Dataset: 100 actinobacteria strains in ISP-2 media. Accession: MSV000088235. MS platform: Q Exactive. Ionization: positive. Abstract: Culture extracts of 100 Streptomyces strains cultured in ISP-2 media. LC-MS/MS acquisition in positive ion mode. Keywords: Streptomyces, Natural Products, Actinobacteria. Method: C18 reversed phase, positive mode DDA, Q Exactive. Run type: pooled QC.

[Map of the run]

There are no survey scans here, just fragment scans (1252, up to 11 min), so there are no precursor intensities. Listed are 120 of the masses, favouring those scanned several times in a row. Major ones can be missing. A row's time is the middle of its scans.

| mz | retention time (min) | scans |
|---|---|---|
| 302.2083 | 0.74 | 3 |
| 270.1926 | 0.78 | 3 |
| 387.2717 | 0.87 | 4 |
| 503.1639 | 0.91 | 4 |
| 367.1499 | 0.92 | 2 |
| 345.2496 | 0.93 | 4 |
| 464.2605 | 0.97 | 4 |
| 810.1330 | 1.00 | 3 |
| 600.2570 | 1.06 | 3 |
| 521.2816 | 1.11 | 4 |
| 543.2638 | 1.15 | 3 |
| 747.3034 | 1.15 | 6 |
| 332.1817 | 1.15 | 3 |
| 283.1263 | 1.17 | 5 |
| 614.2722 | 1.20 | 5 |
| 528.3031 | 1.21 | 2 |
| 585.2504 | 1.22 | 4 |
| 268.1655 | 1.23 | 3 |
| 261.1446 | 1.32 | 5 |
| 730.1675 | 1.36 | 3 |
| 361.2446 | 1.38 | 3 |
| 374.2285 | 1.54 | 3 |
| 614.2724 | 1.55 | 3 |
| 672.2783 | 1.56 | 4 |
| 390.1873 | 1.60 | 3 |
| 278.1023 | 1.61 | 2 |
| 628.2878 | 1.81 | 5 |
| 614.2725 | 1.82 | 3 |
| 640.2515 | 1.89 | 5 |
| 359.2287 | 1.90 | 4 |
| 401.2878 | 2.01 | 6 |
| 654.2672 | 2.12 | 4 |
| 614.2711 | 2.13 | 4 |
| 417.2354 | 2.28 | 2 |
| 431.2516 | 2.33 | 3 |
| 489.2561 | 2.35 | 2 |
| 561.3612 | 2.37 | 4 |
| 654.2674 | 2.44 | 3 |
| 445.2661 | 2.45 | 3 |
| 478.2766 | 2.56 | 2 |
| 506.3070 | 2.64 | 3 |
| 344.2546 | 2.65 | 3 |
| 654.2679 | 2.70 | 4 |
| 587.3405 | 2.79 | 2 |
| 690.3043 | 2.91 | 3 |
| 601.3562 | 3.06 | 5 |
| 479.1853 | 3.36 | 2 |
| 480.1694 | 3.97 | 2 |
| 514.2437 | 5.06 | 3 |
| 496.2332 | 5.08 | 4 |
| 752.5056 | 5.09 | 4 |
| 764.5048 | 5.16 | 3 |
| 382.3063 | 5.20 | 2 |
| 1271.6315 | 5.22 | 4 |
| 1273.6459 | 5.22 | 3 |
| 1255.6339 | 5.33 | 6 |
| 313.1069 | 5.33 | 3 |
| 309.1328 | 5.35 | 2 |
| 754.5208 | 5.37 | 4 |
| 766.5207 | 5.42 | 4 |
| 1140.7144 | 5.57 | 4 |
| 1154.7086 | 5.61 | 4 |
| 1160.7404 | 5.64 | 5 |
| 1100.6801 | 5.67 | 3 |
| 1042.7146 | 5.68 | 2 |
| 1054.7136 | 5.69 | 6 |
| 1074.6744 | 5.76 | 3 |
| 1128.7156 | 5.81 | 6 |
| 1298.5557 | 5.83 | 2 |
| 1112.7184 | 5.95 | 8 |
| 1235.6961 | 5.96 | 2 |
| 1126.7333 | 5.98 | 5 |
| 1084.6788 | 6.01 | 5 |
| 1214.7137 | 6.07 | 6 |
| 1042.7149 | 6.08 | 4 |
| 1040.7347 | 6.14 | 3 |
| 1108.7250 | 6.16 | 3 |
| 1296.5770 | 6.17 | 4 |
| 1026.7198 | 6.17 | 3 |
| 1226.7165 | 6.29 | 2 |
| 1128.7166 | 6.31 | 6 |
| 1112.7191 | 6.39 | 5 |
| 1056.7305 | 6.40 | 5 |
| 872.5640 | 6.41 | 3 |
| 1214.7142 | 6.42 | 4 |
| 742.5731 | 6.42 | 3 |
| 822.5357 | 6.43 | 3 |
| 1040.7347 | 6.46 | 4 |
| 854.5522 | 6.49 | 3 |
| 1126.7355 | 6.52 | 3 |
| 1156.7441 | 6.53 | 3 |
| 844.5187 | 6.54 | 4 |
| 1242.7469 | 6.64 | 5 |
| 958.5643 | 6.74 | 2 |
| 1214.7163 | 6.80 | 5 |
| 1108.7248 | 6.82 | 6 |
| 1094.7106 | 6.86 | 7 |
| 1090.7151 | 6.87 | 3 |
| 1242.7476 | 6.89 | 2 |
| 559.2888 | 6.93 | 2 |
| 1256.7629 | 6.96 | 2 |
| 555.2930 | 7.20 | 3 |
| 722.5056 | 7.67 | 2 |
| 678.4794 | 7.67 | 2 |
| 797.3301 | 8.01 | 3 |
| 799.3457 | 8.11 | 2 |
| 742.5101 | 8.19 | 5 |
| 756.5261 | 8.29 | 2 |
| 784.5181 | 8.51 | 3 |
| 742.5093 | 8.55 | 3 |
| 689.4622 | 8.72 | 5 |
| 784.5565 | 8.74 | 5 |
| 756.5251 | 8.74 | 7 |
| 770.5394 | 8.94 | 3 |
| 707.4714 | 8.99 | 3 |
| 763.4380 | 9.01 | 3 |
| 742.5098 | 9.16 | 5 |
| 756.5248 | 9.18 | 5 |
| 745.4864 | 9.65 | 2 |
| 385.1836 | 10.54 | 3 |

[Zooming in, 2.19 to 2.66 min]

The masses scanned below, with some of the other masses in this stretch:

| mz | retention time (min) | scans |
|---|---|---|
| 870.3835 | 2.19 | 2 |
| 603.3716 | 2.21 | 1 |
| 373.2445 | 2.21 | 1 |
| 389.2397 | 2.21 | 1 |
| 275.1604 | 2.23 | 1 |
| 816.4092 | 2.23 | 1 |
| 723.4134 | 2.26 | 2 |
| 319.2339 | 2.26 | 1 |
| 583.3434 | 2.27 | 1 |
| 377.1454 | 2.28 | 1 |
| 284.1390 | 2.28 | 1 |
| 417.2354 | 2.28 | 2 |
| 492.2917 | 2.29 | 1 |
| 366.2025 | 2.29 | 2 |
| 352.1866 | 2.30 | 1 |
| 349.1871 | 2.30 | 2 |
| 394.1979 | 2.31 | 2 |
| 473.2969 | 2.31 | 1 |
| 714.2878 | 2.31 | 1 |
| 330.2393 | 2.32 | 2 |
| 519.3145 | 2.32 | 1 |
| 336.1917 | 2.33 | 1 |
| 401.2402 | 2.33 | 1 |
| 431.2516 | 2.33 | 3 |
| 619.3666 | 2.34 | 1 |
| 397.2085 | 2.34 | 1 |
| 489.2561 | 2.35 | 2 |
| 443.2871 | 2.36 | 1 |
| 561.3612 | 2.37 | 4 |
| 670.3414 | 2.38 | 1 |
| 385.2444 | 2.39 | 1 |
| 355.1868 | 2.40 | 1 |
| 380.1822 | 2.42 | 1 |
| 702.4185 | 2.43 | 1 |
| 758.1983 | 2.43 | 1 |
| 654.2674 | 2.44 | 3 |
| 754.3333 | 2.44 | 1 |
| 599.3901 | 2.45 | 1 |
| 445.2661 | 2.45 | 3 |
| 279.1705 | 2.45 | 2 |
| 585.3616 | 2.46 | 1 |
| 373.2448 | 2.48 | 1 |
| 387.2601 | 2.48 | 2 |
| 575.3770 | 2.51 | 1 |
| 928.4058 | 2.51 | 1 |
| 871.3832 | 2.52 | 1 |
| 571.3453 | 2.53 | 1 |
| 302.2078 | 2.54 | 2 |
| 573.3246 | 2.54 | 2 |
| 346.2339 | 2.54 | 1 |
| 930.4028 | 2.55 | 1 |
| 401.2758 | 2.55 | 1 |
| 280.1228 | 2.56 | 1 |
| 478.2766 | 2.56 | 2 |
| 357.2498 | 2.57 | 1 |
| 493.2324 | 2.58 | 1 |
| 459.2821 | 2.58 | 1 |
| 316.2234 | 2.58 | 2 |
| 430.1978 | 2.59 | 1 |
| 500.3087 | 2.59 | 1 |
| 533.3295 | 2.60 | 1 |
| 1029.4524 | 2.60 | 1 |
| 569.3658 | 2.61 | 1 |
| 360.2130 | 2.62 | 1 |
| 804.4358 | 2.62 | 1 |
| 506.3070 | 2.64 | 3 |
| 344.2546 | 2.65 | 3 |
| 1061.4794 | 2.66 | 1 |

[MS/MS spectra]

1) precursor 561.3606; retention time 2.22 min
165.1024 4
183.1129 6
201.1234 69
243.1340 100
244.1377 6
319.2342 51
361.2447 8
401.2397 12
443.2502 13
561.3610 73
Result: [M+H]+ of deferoxamine (C25H48N6O8); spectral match. CC(=O)N(O)CCCCCNC(=O)CCC(=O)N(O)CCCCCNC(=O)CCC(=O)N(O)CCCCCN.
Fragment ions: 561.3610: precursor; 443.2502: C20H35N4O7+; 401.2397: C18H33N4O6+; 361.2447: C16H33N4O5+; 319.2342: C14H31N4O4+ (piece *N(O)CCCCCNC(=O)CCC(=O)N(O)CCCCCN); 243.1340: C11H19N2O4+ (piece *C(=O)CCC(=O)NCCCCCN(O)C(C)=O); 201.1234: C9H17N2O3+; 183.1129: C9H15N2O2+; 165.1024: C9H13N2O+

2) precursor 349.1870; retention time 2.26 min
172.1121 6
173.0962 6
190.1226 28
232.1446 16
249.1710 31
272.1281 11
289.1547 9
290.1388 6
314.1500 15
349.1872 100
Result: Ion C17H25N4O4+, likely [M+H]+ of C17H24N4O4; structure open.
Fragment ions: 349.1872: precursor; 314.1500: C17H20N3O3+; 290.1388: C16H20NO4+; 289.1547: C16H21N2O3+; 272.1281: C16H18NO3+; 249.1710: C13H21N4O+; 232.1446: C13H18N3O+; 190.1226: C12H16NO+; 173.0962: C12H13O+; 172.1121: C12H14N+

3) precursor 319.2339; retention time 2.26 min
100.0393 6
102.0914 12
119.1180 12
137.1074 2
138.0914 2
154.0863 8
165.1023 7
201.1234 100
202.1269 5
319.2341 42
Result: Ion C14H31N4O4+, likely [M+H]+ of C14H30N4O4; structure open.
Fragment ions: 319.2341: precursor; 201.1234: C9H17N2O3+; 165.1023: C9H13N2O+; 154.0863: C8H12NO2+; 119.1180: C5H15N2O+; 102.0914: C5H12NO+; 100.0393: C4H6NO2+
Structure candidates for C14H30N4O4 [M+H]+, most likely first: NCCCCCN(O)C(=O)CCC(=O)NCCCCCNO (in silico) 0.15; NCCCCCN(O)C(=O)CCC(=O)N(O)CCCCCN (in silico) 0.06; not listed 0.79

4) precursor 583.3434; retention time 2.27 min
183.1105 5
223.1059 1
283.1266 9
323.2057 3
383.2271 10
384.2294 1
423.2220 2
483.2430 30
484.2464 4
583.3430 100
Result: deferoxamine, CC(=O)N(O)CCCCCNC(=O)CCC(=O)N(O)CCCCCNC(=O)CCC(=O)N(O)CCCCCN or a close isomer (C25H48N6O8, [M+Na]+). Likely class: Fatty Acyls.
Fragment ions: 583.3430: precursor; 483.2430: C20H36N4NaO8+; 423.2220: C18H32N4NaO6+; 383.2271: C16H32N4NaO5+; 283.1266: C11H20N2NaO5+; 183.1105: C7H16N2NaO2+
Structure candidates for C25H48N6O8 [M+Na]+, most likely first: deferoxamine, CC(=O)N(O)CCCCCNC(=O)CCC(=O)N(O)CCCCCNC(=O)CCC(=O)N(O)CCCCCN 0.36; CCCC(CNC(=O)CCC(=O)N(O)CCCCCN)N(O)C(=O)CCC(=O)NCCCCCN(O)C(C)=O 0.10; CCC(=O)N(C(=O)N(O)CCCCCN)C(CC)CCN(O)C(=O)CCC(=O)NCCCCCN(O)C(C)=O 0.09; CC(=O)ONCCCCCNC(=O)CCC(=O)N(O)CCCCCNC(=O)CCC(=O)N(O)CCCCCN 0.08; not listed 0.37

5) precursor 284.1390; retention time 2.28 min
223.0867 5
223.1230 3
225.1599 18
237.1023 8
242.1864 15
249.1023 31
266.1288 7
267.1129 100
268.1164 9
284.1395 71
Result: The ion is C16H18N3O2+.
Fragment ions: 284.1395: precursor; 267.1129: C16H15N2O2+; 266.1288: C16H16N3O+; 249.1023: C16H13N2O+; 237.1023: C15H13N2O+; 223.0867: C14H11N2O+

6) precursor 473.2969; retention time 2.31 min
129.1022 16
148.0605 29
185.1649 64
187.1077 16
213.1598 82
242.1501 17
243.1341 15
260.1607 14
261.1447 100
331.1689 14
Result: Ion C22H41N4O7+, likely [M+H]+ of C22H40N4O7; structure open.
Fragment ions: 261.1447: C11H21N2O5+; 260.1607: C11H22N3O4+; 243.1341: C11H19N2O4+; 242.1501: C11H20N3O3+; 213.1598: C11H21N2O2+; 187.1077: C8H15N2O3+; 185.1649: C10H21N2O+; 148.0605: C5H10NO4+; 129.1022: C6H13N2O+

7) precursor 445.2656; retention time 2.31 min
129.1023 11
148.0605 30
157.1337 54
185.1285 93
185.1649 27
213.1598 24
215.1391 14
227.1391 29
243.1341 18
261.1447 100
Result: Ion C20H37N4O7+, likely [M+H]+ of C20H36N4O7; structure open.
Fragment ions: 261.1447: C11H21N2O5+; 243.1341: C11H19N2O4+; 227.1391: C11H19N2O3+; 215.1391: C10H19N2O3+; 213.1598: C11H21N2O2+; 185.1649: C10H21N2O+; 185.1285: C9H17N2O2+; 157.1337: C8H17N2O+; 148.0605: C5H10NO4+; 129.1023: C6H13N2O+

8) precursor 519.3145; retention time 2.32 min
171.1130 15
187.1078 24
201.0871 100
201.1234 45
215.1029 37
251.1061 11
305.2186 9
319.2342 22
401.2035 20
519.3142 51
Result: Ion C22H43N6O8+, likely [M+H]+ of C22H42N6O8; structure open.
Fragment ions: 519.3142: precursor; 401.2035: C17H29N4O7+; 319.2342: C14H31N4O4+; 305.2186: C13H29N4O4+; 251.1061: C17H15O2+; 215.1029: C9H15N2O4+; 201.1234: C9H17N2O3+; 201.0871: C8H13N2O4+; 187.1078: C8H15N2O3+; 171.1130: C8H15N2O2+

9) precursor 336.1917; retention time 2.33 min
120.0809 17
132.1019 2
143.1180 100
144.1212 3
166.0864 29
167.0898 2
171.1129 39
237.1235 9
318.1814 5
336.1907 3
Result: Ion C17H26N3O4+, likely [M+H]+ of C17H25N3O4; structure open.
Fragment ions: 336.1907: precursor; 318.1814: C17H24N3O3+; 237.1235: C12H17N2O3+; 171.1129: C8H15N2O2+; 166.0864: C9H12NO2+; 143.1180: C7H15N2O+; 120.0809: C8H10N+
Structure candidates for C17H25N3O4 [M+H]+, most likely first: Gly-Leu-Phe, CC(C)CC(NC(=O)CN)C(=O)NC(Cc1ccccc1)C(=O)O 0.18; Leu-Gly-Phe, CC(C)CC(N)C(=O)NCC(=O)NC(Cc1ccccc1)C(=O)O 0.05; Val-Ala-Phe, CC(NC(=O)C(N)C(C)C)C(=O)NC(Cc1ccccc1)C(=O)O 0.04; not listed 0.73

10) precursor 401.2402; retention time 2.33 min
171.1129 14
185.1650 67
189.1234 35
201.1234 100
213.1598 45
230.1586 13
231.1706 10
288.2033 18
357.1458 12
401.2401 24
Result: Tentative composition C18H33N4O6+.
Fragment ions: 401.2401: precursor; 231.1706: C11H23N2O3+; 213.1598: C11H21N2O2+; 201.1234: C9H17N2O3+; 189.1234: C8H17N2O3+; 185.1650: C10H21N2O+; 171.1129: C8H15N2O2+

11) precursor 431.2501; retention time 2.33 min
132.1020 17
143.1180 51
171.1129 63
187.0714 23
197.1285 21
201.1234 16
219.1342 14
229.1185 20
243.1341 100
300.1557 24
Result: Ion C19H35N4O7+, likely [M+H]+ of C19H34N4O7; structure open.
Fragment ions: 300.1557: C13H22N3O5+; 243.1341: C11H19N2O4+; 229.1185: C10H17N2O4+; 219.1342: C9H19N2O4+; 201.1234: C9H17N2O3+; 197.1285: C10H17N2O2+; 187.0714: C7H11N2O4+; 171.1129: C8H15N2O2+; 143.1180: C7H15N2O+; 132.1020: C6H14NO2+

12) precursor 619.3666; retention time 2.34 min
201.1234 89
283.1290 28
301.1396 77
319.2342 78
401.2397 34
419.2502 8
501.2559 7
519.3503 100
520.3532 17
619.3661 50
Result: Level 3: C27H50N6O10 | [M+H]+ | Desferrioxamine G1 or isomer | ON(CCCCCNC(=O)CCC(=O)N(O)CCCCCNC(=O)CCC(=O)N(O)CCCCCN)C(=O)CCC(=O)O.
Fragment ions: 619.3661: precursor; 519.3503: C23H47N6O7+; 319.2342: C14H31N4O4+; 301.1396: C13H21N2O6+; 201.1234: C9H17N2O3+

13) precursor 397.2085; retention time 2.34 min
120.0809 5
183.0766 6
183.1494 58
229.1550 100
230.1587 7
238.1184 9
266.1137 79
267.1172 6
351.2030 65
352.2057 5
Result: Ion C18H29N4O6+, likely [M+H]+ of C18H28N4O6; structure open.
Fragment ions: 351.2030: C17H27N4O4+; 266.1137: C12H16N3O4+; 238.1184: C11H16N3O3+; 229.1550: C11H21N2O3+; 183.1494: C10H19N2O+; 183.0766: C8H11N2O3+; 120.0809: C8H10N+
Structure candidates for C18H28N4O6 [M+H]+, most likely first: CCC(C)C(NC(=O)C1CCCN1C(=O)CNC(=O)C1CCC(=O)N1)C(=O)O (in silico) 0.18; CC(C)CC(NC(=O)C1CCCN1C(=O)CNC(=O)C1CCC(=O)N1)C(=O)O (in silico) 0.05; not listed 0.77

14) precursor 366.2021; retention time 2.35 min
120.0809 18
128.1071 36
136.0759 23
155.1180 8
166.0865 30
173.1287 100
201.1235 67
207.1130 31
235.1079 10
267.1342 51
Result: Ion C18H28N3O5+, likely [M+H]+ of C18H27N3O5; structure open.
Fragment ions: 267.1342: C13H19N2O4+; 235.1079: C12H15N2O3+; 207.1130: C11H15N2O2+; 201.1235: C9H17N2O3+; 173.1287: C8H17N2O2+; 166.0865: C9H12NO2+; 155.1180: C8H15N2O+; 136.0759: C8H10NO+; 128.1071: C7H14NO+; 120.0809: C8H10N+
Structure candidates for C18H27N3O5 [M+H]+, most likely first: Val-Thr-Phe, CC(C)C(N)C(=O)NC(C(=O)NC(Cc1ccccc1)C(=O)O)C(C)O 0.44; not listed 0.56

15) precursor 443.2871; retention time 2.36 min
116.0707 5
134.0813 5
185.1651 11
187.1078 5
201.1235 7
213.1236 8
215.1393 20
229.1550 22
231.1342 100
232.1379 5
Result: Tentative composition C21H39N4O6+. This scan alone may not settle the call.
Fragment ions: 231.1342: C10H19N2O4+; 229.1550: C11H21N2O3+; 215.1393: C10H19N2O3+; 213.1236: C10H17N2O3+; 201.1235: C9H17N2O3+; 187.1078: C8H15N2O3+; 185.1651: C10H21N2O+; 134.0813: C5H12NO3+; 116.0707: C5H10NO2+

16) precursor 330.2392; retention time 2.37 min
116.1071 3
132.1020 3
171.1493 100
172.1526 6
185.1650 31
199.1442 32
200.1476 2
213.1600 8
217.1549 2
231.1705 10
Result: Ion C16H32N3O4+, likely [M+H]+ of C16H31N3O4; structure open.
Fragment ions: 231.1705: C11H23N2O3+; 213.1600: C11H21N2O2+; 199.1442: C10H19N2O2+; 185.1650: C10H21N2O+; 171.1493: C9H19N2O+
Structure candidates for C16H31N3O4 [M+H]+, most likely first: Val-Val-Ile, CCC(C)C(NC(=O)C(NC(=O)C(N)C(C)C)C(C)C)C(=O)O 0.25; Val-Val-Leu, CC(C)CC(NC(=O)C(NC(=O)C(N)C(C)C)C(C)C)C(=O)O 0.16; not listed 0.59

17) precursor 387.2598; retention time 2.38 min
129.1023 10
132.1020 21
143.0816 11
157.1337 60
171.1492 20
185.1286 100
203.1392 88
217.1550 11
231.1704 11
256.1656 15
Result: Ion C18H35N4O5+, likely [M+H]+ of C18H34N4O5; structure open.
Fragment ions: 256.1656: C12H22N3O3+; 231.1704: C11H23N2O3+; 217.1550: C10H21N2O3+; 203.1392: C9H19N2O3+; 185.1286: C9H17N2O2+; 171.1492: C9H19N2O+; 157.1337: C8H17N2O+; 143.0816: C6H11N2O2+; 132.1020: C6H14NO2+; 129.1023: C6H13N2O+

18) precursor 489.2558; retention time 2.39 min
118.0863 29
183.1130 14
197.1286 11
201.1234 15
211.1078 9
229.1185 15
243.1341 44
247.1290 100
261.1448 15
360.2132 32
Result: Ion C21H37N4O9+, likely [M+H]+ of C21H36N4O9; structure open.
Fragment ions: 360.2132: C16H30N3O6+; 261.1448: C11H21N2O5+; 247.1290: C10H19N2O5+; 243.1341: C11H19N2O4+; 229.1185: C10H17N2O4+; 211.1078: C10H15N2O3+; 201.1234: C9H17N2O3+; 197.1286: C10H17N2O2+; 183.1130: C9H15N2O2+; 118.0863: C5H12NO2+

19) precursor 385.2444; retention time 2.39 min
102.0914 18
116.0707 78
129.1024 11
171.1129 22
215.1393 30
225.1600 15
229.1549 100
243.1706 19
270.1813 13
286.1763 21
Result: Ion C18H33N4O5+, likely [M+H]+ of C18H32N4O5; structure open.
Fragment ions: 286.1763: C13H24N3O4+; 270.1813: C13H24N3O3+; 243.1706: C12H23N2O3+; 229.1549: C11H21N2O3+; 225.1600: C12H21N2O2+; 215.1393: C10H19N2O3+; 171.1129: C8H15N2O2+; 129.1024: C6H13N2O+; 116.0707: C5H10NO2+; 102.0914: C5H12NO+

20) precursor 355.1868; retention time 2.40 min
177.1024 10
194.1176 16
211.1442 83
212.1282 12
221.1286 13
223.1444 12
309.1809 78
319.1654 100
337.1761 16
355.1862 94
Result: Tentatively CC(C)CC1C(=O)N2CCCC2C2(O)OC(C(=O)O)(C(C)C)C(=O)N12 or a related isomer (C17H26N2O6, [M+H]+).
Fragment ions: 355.1862: precursor; 337.1761: C17H25N2O5+; 319.1654: C17H23N2O4+; 309.1809: C16H25N2O4+; 223.1444: C12H19N2O2+; 221.1286: C12H17N2O2+; 212.1282: C11H18NO3+; 211.1442: C11H19N2O2+; 194.1176: C11H16NO2+; 177.1024: C10H13N2O+
Structure candidates for C17H26N2O6 [M+H]+, most likely first: CC(C)CC1C(=O)N2CCCC2C2(O)OC(C(=O)O)(C(C)C)C(=O)N12 0.27; not listed 0.73

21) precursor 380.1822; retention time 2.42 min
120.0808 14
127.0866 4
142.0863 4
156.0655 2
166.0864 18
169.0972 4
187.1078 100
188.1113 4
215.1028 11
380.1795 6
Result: Likely Asp-Val-Phe, CC(C)C(NC(=O)C(N)CC(=O)O)C(=O)NC(Cc1ccccc1)C(=O)O or a close isomer (C18H25N3O6, [M+H]+). Likely class: Polypeptides.
Fragment ions: 380.1795: precursor; 215.1028: C9H15N2O4+; 187.1078: C8H15N2O3+; 169.0972: C8H13N2O2+; 166.0864: C9H12NO2+; 142.0863: C7H12NO2+; 127.0866: C6H11N2O+; 120.0808: C8H10N+

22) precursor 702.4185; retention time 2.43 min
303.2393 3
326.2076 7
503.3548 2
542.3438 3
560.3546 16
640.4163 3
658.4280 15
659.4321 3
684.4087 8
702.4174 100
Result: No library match. Ranked ion formulas (unconfirmed): C34H60N3O12+, score 0.08. Losses from the precursor: H2O to 684.4087, CO2 to 658.4280.

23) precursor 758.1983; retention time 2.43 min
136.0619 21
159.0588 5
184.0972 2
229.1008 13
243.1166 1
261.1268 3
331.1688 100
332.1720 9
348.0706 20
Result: The ion is C25H42N7O14P2S+. Likely class: Fatty Acyls.
Fragment ions: 159.0588: C6H11N2OS+; 136.0619: C5H6N5+

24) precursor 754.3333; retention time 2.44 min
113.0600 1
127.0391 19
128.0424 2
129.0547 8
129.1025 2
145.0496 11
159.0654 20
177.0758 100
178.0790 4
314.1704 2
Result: Ion C29H56NO21+, likely [M+NH4]+ of C29H52O21; structure open.
Fragment ions: 177.0758: C7H13O5+; 159.0654: C7H11O4+; 145.0496: C6H9O4+; 129.0547: C6H9O3+; 127.0391: C6H7O3+
Structure candidates for C29H52O21 [M+NH4]+, most likely first: COC1C(CO)OC(OCC2OC(OC3C(CO)OC(C)C(O)C3O)C(O)C(O)C2OC2OC(CO)C(OC)C(O)C2OCCO)C(O)C1O 0.43; CCOC1C(CO)OC(OC2C(COC3OC(CO)C(OC4OC(CO)C(OCC)C(O)C4O)C(O)C3O)OC(OC)C(O)C2O)C(O)C1O 0.10; COC1OC(CO)C(OC2OC(CO)C(OC3OC(CO)C(OC4OC(CO)C(O)C(OC)C4O)C(OC)C3O)C(OC)C2O)C(OC)C1O (in silico) 0.05; not listed 0.42

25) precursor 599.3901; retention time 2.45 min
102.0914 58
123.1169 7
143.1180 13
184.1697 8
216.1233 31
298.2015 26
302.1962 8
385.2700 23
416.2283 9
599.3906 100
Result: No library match. Ranked ion formulas (unconfirmed): C31H55N2O9+, score 0.69. Assuming C31H55N2O9+: peaks explained: 416.2283 C20H34NO8+, 385.2700 C20H37N2O5+, 302.1962 C15H28NO5+, 298.2015 C16H28NO4+, 216.1233 C10H18NO4+, 184.1697 C11H22NO+, 143.1180 C7H15N2O+, 123.1169 C9H15+, 102.0914 C5H12NO+.

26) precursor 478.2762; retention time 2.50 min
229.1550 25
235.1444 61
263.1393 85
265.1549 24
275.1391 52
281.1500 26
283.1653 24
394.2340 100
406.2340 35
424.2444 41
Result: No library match. Formula: undetermined. Losses from the precursor: 3 H2O to 424.2444.

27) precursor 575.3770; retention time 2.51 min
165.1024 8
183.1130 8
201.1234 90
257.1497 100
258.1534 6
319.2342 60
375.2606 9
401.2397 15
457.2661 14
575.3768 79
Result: Level 3: related to the [M+H]+ ion of deferoxamine, CC(=O)N(O)CCCCCNC(=O)CCC(=O)N(O)CCCCCNC(=O)CCC(=O)N(O)CCCCCN, with +CH2 (+14.0157 Da). (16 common, 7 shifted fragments) Likely C26H50N6O8, observed as [M+H]+. Reads as one more CH2 (methylated form or homolog). Treat the relationship as a lead only.
Fragment ions: 575.3768: precursor; 457.2661: C21H37N4O7+; 401.2397: C18H33N4O6+; 375.2606: C17H35N4O5+; 319.2342: C14H31N4O4+; 257.1497: C12H21N2O4+; 201.1234: C9H17N2O3+; 183.1130: C9H15N2O2+; 165.1024: C9H13N2O+

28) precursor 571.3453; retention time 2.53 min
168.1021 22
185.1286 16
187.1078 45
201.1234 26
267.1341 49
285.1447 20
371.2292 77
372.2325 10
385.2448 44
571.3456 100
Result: Ion C26H47N6O8+, likely [M+H]+ of C26H46N6O8; structure open.
Fragment ions: 571.3456: precursor; 385.2448: C18H33N4O5+; 371.2292: C17H31N4O5+; 285.1447: C13H21N2O5+; 267.1341: C13H19N2O4+; 201.1234: C9H17N2O3+; 187.1078: C8H15N2O3+; 185.1286: C9H17N2O2+; 168.1021: C9H14NO2+

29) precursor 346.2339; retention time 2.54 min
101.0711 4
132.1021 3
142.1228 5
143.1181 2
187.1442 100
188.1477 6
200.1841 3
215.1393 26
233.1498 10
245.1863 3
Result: Ion C16H32N3O5+, likely [M+H]+ of C16H31N3O5; structure open.
Fragment ions: 233.1498: C10H21N2O4+; 215.1393: C10H19N2O3+; 187.1442: C9H19N2O2+; 142.1228: C8H16NO+

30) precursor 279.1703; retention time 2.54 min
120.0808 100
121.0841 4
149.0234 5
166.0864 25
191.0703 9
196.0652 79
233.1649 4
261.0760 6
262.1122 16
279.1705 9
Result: Ion C15H23N2O3+, likely [M+H]+ of C15H22N2O3; structure open.
Fragment ions: 279.1705: precursor; 233.1649: C14H21N2O+; 191.0703: C11H11O3+; 166.0864: C9H12NO2+; 149.0234: C8H5O3+; 120.0808: C8H10N+

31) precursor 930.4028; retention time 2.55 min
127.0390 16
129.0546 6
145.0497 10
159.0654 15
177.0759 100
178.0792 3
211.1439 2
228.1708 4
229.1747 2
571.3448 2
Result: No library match. Formula: undetermined. Low-mass fragments fit 159.0654 C7H11O4+, 145.0497 C6H9O4+, 129.0546 C6H9O3+, 127.0390 C6H7O3+.

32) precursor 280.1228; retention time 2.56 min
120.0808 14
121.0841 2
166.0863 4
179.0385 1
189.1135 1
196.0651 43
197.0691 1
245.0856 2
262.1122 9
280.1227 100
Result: Ion C12H18N5OS+, likely [M+H]+ of C12H17N5OS; structure open.
Fragment ions: 280.1227: precursor; 262.1122: C12H16N5S+; 245.0856: C12H13N4S+; 196.0651: C7H10N5S+; 120.0808: C8H10N+
Structure candidates for C12H17N5OS [M+H]+, most likely first: CSc1nc(NCC=C(C)CO)c2c(ncn2C)n1 0.41; CSc1nc(N(C)CC=C(C)CO)c2[nH]cnc2n1 (in silico) 0.06; not listed 0.53

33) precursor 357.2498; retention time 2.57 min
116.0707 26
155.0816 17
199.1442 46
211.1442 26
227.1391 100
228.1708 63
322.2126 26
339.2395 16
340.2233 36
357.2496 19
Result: The ion is C17H33N4O4+.
Fragment ions: 357.2496: precursor; 340.2233: C17H30N3O4+; 339.2395: C17H31N4O3+; 322.2126: C17H28N3O3+; 228.1708: C11H22N3O2+; 227.1391: C11H19N2O3+; 211.1442: C11H19N2O2+; 199.1442: C10H19N2O2+; 155.0816: C7H11N2O2+; 116.0707: C5H10NO2+

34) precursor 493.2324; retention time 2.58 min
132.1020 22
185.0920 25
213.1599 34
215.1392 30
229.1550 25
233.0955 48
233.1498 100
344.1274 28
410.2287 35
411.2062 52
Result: Ion C20H37N4O8S+, likely [M+H]+ of C20H36N4O8S; structure open.
Fragment ions: 410.2287: C20H32N3O6+; 344.1274: C14H22N3O5S+; 233.1498: C10H21N2O4+; 229.1550: C11H21N2O3+; 215.1392: C10H19N2O3+; 213.1599: C11H21N2O2+; 185.0920: C8H13N2O3+; 132.1020: C6H14NO2+

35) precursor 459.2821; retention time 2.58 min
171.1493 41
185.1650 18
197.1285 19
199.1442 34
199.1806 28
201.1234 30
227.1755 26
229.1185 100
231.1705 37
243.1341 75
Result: Ion C21H39N4O7+, likely [M+H]+ of C21H38N4O7; structure open.
Fragment ions: 243.1341: C11H19N2O4+; 231.1705: C11H23N2O3+; 229.1185: C10H17N2O4+; 227.1755: C12H23N2O2+; 201.1234: C9H17N2O3+; 199.1806: C11H23N2O+; 199.1442: C10H19N2O2+; 197.1285: C10H17N2O2+; 185.1650: C10H21N2O+; 171.1493: C9H19N2O+

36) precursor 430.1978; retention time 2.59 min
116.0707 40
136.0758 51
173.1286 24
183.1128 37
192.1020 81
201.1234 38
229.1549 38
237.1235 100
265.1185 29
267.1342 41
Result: Tentative composition C22H28N3O6+.
Fragment ions: 267.1342: C13H19N2O4+; 265.1185: C13H17N2O4+; 237.1235: C12H17N2O3+; 229.1549: C11H21N2O3+; 201.1234: C9H17N2O3+; 192.1020: C11H14NO2+; 183.1128: C9H15N2O2+; 173.1286: C8H17N2O2+; 136.0758: C8H10NO+; 116.0707: C5H10NO2+

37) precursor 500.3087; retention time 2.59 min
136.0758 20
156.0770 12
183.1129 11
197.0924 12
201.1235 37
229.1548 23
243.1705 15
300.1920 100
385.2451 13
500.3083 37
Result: Ion C23H42N5O7+, likely [M+H]+ of C23H41N5O7; structure open. This scan alone may not settle the call.
Fragment ions: 500.3083: precursor; 385.2451: C18H33N4O5+; 300.1920: C14H26N3O4+; 243.1705: C12H23N2O3+; 229.1548: C11H21N2O3+; 201.1235: C9H17N2O3+; 197.0924: C9H13N2O3+; 183.1129: C9H15N2O2+; 156.0770: C6H10N3O2+; 136.0758: C8H10NO+

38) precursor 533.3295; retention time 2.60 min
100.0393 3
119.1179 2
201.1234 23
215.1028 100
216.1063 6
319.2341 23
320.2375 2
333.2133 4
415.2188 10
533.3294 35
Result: Ion C23H45N6O8+, likely [M+H]+ of C23H44N6O8; structure open. Likely class: Fatty Acyls.
Fragment ions: 533.3294: precursor; 415.2188: C18H31N4O7+; 333.2133: C14H29N4O5+; 319.2341: C14H31N4O4+; 215.1028: C9H15N2O4+; 201.1234: C9H17N2O3+

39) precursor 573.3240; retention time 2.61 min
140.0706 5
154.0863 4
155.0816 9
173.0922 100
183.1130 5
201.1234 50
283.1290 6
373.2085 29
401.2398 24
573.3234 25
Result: Ion C25H45N6O9+, likely [M+H]+ of C25H44N6O9; structure open.
Fragment ions: 573.3234: precursor; 401.2398: C18H33N4O6+; 373.2085: C16H29N4O6+; 283.1290: C13H19N2O5+; 201.1234: C9H17N2O3+; 183.1130: C9H15N2O2+; 173.0922: C7H13N2O3+; 155.0816: C7H11N2O2+; 154.0863: C8H12NO2+; 140.0706: C7H10NO2+
Structure candidates for C25H44N6O9 [M+H]+, most likely first: O=C1CCC(=O)N(O)CCCCCNC(=O)CCC(=O)N(O)CCCCNC(=O)CCC(=O)N(O)CCCCN1 0.18; O=C1CCC(=O)N(O)CCCCCNC(=O)CCC(=O)N(O)CCCNC(=O)CCC(=O)N(O)CCCCCN1 (in silico) 0.07; not listed 0.75

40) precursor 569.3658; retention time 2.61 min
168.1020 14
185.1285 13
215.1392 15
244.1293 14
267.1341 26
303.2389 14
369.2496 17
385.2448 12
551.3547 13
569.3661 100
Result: Ion C27H49N6O7+, likely [M+H]+ of C27H48N6O7; structure open.
Fragment ions: 569.3661: precursor; 551.3547: C27H47N6O6+; 385.2448: C18H33N4O5+; 369.2496: C18H33N4O4+; 303.2389: C14H31N4O3+; 267.1341: C13H19N2O4+; 244.1293: C10H18N3O4+; 215.1392: C10H19N2O3+; 185.1285: C9H17N2O2+; 168.1020: C9H14NO2+
Structure candidates for C27H48N6O7 [M+H]+, most likely first: O=C1CCC(=O)NCCCCCNC(=O)CCC(=O)N(O)CCCCCNC(=O)CCC(=O)NCCCCCN1 (in silico) 0.16; not listed 0.84

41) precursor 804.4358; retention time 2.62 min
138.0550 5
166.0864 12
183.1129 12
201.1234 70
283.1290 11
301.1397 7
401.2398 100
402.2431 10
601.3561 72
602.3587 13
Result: Ion C35H62N7O14+, likely [M+H]+ of C35H61N7O14; structure open.
Fragment ions: 601.3561: C27H49N6O9+; 283.1290: C13H19N2O5+; 201.1234: C9H17N2O3+; 183.1129: C9H15N2O2+; 166.0864: C9H12NO2+; 138.0550: C7H8NO2+
Structure candidates for C35H61N7O14 [M+H]+, most likely first: CC(=O)NC1C(ON2CCCCCNC(=O)CCC(=O)N(O)CCCCCNC(=O)CCC(=O)N(O)CCCCCNC(=O)CCC2=O)OC(CO)C(O)C1O (in silico) 0.12; not listed 0.88

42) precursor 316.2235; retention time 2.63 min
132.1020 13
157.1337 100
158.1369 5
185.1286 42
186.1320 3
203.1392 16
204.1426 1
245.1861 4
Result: Ion C15H30N3O4+, likely [M+H]+ of C15H29N3O4; structure open.
Fragment ions: 203.1392: C9H19N2O3+; 185.1286: C9H17N2O2+; 157.1337: C8H17N2O+; 132.1020: C6H14NO2+
Structure candidates for C15H29N3O4 [M+H]+, most likely first: Leu-Ala-Leu, CC(C)CC(N)C(=O)NC(C)C(=O)NC(CC(C)C)C(=O)O 0.06; Ala-Ile-Ile, CCC(C)C(NC(=O)C(NC(=O)C(C)N)C(C)CC)C(=O)O 0.03; Ala-Leu-Ile, CCC(C)C(NC(=O)C(CC(C)C)NC(=O)C(C)N)C(=O)O 0.03; not listed 0.88

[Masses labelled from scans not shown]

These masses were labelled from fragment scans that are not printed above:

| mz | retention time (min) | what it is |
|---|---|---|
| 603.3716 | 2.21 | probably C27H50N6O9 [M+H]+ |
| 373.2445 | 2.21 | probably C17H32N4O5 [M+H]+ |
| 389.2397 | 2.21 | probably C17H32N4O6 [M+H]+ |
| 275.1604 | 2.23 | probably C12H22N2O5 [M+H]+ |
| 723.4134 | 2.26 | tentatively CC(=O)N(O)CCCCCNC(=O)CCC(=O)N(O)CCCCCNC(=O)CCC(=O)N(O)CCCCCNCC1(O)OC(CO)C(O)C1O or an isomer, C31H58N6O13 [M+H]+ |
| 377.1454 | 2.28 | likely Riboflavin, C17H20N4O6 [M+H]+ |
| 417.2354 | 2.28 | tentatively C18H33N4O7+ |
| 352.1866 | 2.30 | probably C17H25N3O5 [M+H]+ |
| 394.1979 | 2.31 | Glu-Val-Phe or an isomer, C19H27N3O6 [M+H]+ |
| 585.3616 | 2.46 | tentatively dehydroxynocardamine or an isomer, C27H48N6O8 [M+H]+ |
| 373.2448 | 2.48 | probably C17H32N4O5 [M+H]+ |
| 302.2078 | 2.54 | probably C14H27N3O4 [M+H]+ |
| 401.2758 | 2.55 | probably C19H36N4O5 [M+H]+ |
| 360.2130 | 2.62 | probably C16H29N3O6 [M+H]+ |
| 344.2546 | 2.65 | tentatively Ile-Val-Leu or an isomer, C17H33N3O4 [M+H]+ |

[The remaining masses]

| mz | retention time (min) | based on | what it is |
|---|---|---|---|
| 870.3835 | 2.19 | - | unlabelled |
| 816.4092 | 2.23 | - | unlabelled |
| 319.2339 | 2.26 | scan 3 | probably C14H30N4O4 [M+H]+ |
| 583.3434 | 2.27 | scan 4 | deferoxamine or an isomer, C25H48N6O8 [M+Na]+ |
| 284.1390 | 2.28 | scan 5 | C16H18N3O2+ |
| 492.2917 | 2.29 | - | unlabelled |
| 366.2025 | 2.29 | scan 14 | probably C18H27N3O5 [M+H]+ |
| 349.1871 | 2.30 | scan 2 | probably C17H24N4O4 [M+H]+ |
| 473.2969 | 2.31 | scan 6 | probably C22H40N4O7 [M+H]+ |
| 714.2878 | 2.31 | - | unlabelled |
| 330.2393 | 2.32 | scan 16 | probably C16H31N3O4 [M+H]+ |
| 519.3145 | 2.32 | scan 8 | probably C22H42N6O8 [M+H]+ |
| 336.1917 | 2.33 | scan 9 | probably C17H25N3O4 [M+H]+ |
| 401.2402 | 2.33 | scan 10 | tentatively C18H33N4O6+ |
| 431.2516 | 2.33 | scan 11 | probably C19H34N4O7 [M+H]+ |
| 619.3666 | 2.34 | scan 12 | tentatively Desferrioxamine G1 or an isomer, C27H50N6O10 [M+H]+ |
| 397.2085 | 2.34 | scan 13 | probably C18H28N4O6 [M+H]+ |
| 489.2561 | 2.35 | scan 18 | probably C21H36N4O9 [M+H]+ |
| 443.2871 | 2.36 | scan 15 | tentatively C21H39N4O6+ |
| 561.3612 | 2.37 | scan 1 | putatively deferoxamine, C25H48N6O8 [M+H]+ |
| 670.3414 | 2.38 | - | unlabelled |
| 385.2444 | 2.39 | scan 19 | probably C18H32N4O5 [M+H]+ |
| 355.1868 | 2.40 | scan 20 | tentatively CC(C)CC1C(=O)N2CCCC2C2(O)OC(C(=O)O)(C(C)C)C(=O)N12 or an isomer, C17H26N2O6 [M+H]+ |
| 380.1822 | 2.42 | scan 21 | likely Asp-Val-Phe or an isomer, C18H25N3O6 [M+H]+ |
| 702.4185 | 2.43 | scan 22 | unlabelled |
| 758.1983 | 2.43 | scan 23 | C25H42N7O14P2S+ |
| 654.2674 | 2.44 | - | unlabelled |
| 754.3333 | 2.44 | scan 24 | probably C29H52O21 [M+NH4]+ |
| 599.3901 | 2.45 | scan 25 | unlabelled |
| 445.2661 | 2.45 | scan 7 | probably C20H36N4O7 [M+H]+ |
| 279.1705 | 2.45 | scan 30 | probably C15H22N2O3 [M+H]+ |
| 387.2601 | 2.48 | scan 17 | probably C18H34N4O5 [M+H]+ |
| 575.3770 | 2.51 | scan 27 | probably C26H50N6O8 [M+H]+ |
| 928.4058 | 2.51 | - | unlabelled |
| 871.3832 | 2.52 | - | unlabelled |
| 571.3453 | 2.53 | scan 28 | probably C26H46N6O8 [M+H]+ |
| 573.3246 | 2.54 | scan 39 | probably C25H44N6O9 [M+H]+ |
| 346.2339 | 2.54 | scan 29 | probably C16H31N3O5 [M+H]+ |
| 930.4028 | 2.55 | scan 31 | unlabelled |
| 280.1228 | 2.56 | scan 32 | probably C12H17N5OS [M+H]+ |
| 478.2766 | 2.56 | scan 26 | unlabelled |
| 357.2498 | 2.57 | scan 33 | C17H33N4O4+ |
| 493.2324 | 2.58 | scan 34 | probably C20H36N4O8S [M+H]+ |
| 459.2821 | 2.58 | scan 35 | probably C21H38N4O7 [M+H]+ |
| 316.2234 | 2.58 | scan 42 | probably C15H29N3O4 [M+H]+ |
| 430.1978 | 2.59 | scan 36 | tentatively C22H28N3O6+ |
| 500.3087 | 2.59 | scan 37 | probably C23H41N5O7 [M+H]+ |
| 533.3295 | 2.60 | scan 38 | probably C23H44N6O8 [M+H]+ |
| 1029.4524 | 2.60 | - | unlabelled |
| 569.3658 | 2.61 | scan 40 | probably C27H48N6O7 [M+H]+ |
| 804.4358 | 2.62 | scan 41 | probably C35H61N7O14 [M+H]+ |
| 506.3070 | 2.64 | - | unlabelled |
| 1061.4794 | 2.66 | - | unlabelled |